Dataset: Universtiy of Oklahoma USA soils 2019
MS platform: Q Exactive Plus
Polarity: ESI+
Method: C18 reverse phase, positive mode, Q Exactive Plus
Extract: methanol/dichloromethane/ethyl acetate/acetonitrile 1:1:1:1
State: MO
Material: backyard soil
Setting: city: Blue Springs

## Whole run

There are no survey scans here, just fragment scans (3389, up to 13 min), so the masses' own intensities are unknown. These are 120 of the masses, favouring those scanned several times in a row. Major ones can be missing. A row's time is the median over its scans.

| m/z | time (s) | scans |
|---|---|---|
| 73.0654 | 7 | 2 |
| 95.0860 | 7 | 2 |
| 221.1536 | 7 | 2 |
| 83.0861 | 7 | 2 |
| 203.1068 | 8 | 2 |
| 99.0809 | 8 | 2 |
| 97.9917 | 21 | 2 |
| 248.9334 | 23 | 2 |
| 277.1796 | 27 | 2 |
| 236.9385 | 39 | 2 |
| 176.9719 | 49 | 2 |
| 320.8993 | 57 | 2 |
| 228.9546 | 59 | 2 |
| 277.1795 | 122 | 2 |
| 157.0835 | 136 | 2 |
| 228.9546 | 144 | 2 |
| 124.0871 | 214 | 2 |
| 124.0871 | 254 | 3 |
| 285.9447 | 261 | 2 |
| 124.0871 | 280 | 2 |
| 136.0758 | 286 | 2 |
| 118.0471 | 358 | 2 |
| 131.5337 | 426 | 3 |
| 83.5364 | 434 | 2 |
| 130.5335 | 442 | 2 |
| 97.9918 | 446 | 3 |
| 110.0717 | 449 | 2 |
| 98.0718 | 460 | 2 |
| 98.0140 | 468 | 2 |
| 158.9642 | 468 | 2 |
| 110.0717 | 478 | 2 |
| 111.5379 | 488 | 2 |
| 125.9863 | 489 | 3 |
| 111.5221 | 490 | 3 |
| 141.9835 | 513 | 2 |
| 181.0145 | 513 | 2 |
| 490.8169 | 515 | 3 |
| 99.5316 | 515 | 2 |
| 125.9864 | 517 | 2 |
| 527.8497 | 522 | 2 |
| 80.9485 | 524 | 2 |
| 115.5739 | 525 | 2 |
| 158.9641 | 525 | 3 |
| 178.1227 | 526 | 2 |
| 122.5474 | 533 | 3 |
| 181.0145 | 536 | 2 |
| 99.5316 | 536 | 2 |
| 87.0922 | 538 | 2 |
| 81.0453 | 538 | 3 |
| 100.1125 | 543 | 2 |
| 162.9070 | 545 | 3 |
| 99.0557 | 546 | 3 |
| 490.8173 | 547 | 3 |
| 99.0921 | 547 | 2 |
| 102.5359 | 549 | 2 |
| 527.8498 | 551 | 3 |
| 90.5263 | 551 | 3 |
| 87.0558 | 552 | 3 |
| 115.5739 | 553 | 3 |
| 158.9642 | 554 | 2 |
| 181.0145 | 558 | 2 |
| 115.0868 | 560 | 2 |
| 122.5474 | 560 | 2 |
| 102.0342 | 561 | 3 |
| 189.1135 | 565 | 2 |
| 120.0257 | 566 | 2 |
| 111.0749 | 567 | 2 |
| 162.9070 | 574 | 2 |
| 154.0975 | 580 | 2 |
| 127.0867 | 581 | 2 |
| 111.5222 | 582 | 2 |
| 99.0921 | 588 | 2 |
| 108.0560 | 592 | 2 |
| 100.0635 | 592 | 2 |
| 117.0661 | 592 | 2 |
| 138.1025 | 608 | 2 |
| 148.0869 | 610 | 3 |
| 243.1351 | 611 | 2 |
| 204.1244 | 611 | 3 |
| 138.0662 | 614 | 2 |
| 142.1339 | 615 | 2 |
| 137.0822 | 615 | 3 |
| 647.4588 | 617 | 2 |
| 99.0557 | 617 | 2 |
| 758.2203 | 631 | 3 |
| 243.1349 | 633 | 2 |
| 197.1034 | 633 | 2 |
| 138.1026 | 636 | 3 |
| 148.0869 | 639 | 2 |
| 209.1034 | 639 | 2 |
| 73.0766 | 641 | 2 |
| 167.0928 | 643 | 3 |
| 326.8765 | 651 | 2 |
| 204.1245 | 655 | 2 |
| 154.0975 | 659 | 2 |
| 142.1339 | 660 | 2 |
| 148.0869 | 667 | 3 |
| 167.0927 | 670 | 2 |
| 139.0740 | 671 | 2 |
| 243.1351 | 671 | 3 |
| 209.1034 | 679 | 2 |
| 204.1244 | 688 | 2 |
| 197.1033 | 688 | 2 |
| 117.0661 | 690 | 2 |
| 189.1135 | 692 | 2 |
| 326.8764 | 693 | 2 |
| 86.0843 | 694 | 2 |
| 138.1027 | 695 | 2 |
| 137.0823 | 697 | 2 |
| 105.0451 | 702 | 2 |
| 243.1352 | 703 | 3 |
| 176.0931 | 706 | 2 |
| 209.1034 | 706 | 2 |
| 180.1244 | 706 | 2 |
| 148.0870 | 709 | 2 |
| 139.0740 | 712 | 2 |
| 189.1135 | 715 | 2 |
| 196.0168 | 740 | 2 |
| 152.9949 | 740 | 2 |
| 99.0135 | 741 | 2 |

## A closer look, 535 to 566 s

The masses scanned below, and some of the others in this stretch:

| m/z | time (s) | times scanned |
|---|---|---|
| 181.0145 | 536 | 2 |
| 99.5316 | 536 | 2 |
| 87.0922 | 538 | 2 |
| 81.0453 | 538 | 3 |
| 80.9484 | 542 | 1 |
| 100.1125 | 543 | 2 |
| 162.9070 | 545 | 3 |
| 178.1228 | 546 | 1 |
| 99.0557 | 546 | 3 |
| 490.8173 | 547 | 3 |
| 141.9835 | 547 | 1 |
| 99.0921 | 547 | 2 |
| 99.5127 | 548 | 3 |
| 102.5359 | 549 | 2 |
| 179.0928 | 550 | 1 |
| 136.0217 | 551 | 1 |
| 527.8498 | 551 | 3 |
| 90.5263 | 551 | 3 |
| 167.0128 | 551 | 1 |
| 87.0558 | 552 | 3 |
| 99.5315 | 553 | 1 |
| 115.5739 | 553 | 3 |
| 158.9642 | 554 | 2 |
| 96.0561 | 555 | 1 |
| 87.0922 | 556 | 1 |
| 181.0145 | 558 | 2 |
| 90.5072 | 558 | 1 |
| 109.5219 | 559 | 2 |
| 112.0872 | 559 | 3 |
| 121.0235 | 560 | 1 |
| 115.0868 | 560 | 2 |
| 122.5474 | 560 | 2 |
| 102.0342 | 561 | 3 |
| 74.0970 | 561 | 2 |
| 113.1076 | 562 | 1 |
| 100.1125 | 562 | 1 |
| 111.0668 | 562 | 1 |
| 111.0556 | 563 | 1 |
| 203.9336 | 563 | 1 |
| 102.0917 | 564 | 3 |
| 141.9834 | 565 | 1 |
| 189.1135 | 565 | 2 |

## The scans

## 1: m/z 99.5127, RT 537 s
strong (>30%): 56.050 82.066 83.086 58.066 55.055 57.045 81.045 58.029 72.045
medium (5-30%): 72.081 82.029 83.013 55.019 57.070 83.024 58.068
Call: Unknown.

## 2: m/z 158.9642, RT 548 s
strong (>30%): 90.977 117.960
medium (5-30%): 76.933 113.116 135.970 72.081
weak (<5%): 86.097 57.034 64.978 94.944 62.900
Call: Reads as salt cluster ion. Estimated probability 0.80.

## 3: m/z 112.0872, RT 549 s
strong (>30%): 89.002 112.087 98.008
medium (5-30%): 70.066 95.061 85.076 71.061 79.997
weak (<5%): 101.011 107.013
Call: Likely formula C5H9N3 ([M+H]+, ion C5H10N3+). Much of the strong signal is not assigned to this ion.

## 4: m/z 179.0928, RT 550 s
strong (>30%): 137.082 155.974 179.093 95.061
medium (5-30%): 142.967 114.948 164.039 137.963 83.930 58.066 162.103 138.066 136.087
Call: Tentative composition C8H11N4O+. Estimated probability 0.61.
Structure candidates, most likely first: Cc1nc(N)nc2c1CCC(=O)N2 as [M+H]+: 7%; 3,5,6-trimethyl-1H-imidazo[4,5-b]pyrazin-2-one, Cc1nc2[nH]c(=O)n(C)c2nc1C as [M+H]+: 4%; CCN(N=Cc1ccc(N)o1)C(N)=O as [M+H-H2O]+ (in silico): 3%; none of these: 86%
Fragment ions: 179.093 = precursor; 138.066 = C6H8N3O+ loss of C2H3N; 137.082 = C6H9N4+ loss of C2H2O; 136.087 = C7H10N3+ loss of HNCO; 95.061 = C5H7N2+ loss of C3H4N2O; 58.066 = C3H8N+ loss of C5H3N3O

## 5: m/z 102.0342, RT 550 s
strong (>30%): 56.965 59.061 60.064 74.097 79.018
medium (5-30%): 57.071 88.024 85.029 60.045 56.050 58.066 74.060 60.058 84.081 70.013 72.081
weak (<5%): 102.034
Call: No confident match or formula.

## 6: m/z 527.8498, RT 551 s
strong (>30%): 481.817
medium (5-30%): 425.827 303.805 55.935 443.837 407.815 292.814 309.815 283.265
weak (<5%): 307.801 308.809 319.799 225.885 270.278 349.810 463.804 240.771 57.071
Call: Reads as inorganic or metal-containing ion. Estimated probability 0.80.

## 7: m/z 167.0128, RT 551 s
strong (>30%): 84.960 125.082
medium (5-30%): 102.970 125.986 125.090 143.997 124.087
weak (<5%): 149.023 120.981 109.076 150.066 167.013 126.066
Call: Reads as inorganic or metal-containing ion. Estimated probability 0.80.

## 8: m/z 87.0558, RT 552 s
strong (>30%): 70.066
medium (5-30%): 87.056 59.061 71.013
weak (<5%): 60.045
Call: Tentative composition C3H7N2O+. This spectrum alone may not be enough to confirm it.

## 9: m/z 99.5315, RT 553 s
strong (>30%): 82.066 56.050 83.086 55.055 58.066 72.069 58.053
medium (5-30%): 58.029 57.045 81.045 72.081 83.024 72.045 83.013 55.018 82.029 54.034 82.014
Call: No confident match or formula.

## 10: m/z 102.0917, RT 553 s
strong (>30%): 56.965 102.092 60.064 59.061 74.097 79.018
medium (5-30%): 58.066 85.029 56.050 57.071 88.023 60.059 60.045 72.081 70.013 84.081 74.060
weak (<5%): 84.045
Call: The ion is C5H12NO+.

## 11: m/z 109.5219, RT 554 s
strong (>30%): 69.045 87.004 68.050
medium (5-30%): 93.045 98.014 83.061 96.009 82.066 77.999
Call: Not annotated.

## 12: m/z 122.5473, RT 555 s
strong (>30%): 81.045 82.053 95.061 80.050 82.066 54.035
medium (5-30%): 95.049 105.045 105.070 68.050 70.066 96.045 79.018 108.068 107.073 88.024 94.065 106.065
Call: No annotation.

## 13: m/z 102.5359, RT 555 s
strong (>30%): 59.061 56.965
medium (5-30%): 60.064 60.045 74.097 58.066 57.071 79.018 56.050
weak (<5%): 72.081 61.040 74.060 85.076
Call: Unknown.

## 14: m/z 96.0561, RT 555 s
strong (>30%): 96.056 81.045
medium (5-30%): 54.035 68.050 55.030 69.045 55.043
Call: Tentative composition C4H6N3+. Estimated probability 0.70.
Structure candidates for C4H5N3 [M+H]+, most likely first: 2-aminopyrimidine, Nc1ncccn1: 14%; none of these: 86%
Fragment ions: 96.056 = precursor; 69.045 = C3H5N2+ loss of HCN; 55.030 = C2H3N2+ loss of C2H3N; 54.035 = C3H4N+ loss of CH2N2

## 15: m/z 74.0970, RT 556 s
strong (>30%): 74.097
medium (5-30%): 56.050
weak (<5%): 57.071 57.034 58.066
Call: Tentative composition C4H12N+.

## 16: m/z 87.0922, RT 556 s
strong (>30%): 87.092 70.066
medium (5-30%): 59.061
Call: Tentatively Piperazine, C1CNCCN1 (C4H10N2, [M+H]+). Estimated probability 0.70.
Structure candidates for C4H10N2 [M+H]+, most likely first: Piperazine, C1CNCCN1: 70%; pyrrolidin-3-amine, NC1CCNC1: 4%; none of these: 26%
Fragment ions: 87.092 = precursor; 70.066 = C4H8N+ loss of NH3; 59.061 = C2H7N2+ loss of C2H4

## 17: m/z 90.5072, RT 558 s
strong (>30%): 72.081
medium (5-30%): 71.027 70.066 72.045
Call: Unassigned.

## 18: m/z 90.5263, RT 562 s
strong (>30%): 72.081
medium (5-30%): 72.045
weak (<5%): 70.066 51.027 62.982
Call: No confident match or formula.

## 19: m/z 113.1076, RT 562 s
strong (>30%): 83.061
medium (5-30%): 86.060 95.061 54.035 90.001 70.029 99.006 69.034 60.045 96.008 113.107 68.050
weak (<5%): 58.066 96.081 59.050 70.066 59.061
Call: Likely formula C6H12N2 ([M+H]+, ion C6H13N2+). Estimated probability 0.86.
Fragment ions: 113.107 = precursor; 96.081 = C6H10N+ loss of NH3; 83.061 = C4H7N2+ loss of C2H6; 68.050 = C4H6N+ loss of C2H7N; 58.066 = C3H8N+ loss of C3H5N; 54.035 = C3H4N+ loss of C3H9N

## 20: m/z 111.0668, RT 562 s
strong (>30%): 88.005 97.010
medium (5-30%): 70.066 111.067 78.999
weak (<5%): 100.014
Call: Tentative composition C4H7N4+. This spectrum alone may not be enough to confirm it. Much of the strong signal is not assigned to this ion.

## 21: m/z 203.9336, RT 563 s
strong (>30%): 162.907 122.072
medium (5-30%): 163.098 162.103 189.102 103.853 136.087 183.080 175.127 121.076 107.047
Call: No annotation.

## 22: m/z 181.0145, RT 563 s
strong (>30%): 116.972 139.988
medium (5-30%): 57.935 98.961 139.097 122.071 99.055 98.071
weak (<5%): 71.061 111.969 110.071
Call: Reads as inorganic or metal-containing ion. Estimated probability 0.80.

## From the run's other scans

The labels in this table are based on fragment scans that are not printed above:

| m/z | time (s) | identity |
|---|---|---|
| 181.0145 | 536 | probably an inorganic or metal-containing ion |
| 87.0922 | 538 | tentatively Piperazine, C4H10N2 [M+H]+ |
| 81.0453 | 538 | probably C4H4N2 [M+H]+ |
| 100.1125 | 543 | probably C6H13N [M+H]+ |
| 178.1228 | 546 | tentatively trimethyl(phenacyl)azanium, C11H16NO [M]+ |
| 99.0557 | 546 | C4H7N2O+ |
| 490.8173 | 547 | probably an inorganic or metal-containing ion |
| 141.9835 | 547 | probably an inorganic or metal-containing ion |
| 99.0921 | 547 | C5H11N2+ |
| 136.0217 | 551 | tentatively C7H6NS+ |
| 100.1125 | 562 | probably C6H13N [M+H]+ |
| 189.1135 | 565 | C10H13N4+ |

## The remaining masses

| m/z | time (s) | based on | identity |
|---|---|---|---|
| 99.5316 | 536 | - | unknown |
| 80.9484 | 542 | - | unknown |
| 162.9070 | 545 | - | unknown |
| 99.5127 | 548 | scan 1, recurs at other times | unknown (perhaps background, or a peak's tail) |
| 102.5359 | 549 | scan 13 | unknown |
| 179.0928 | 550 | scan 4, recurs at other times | tentatively C8H11N4O+ (perhaps background, or a peak's tail) |
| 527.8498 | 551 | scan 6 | probably an inorganic or metal-containing ion |
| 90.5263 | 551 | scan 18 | unknown |
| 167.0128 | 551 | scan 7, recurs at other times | probably an inorganic or metal-containing ion (perhaps background, or a peak's tail) |
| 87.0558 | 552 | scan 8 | tentatively C3H7N2O+ |
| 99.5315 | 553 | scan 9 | unknown |
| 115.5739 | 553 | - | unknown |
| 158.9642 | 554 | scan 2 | probably a salt cluster ion |
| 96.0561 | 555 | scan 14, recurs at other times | tentatively C4H6N3+ (perhaps background, or a peak's tail) |
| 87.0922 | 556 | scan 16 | tentatively Piperazine, C4H10N2 [M+H]+ |
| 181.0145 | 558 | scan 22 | probably an inorganic or metal-containing ion |
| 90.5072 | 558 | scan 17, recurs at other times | unknown (perhaps background, or a peak's tail) |
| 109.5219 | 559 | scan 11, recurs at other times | unknown (perhaps background, or a peak's tail) |
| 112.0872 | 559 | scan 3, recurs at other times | probably C5H9N3 [M+H]+ (the spectrum may be mixed) (perhaps background, or a peak's tail) |
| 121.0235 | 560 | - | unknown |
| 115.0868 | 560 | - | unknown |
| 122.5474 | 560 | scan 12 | unknown |
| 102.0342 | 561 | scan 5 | unknown |
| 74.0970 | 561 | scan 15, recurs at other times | tentatively C4H12N+ (perhaps background, or a peak's tail) |
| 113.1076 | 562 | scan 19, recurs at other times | probably C6H12N2 [M+H]+ (perhaps background, or a peak's tail) |
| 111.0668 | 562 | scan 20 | tentatively C4H7N4+ (the spectrum may be mixed) |
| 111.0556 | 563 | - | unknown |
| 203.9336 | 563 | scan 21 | unknown |
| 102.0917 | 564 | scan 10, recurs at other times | probably C5H12NO+ (perhaps background, or a peak's tail) |
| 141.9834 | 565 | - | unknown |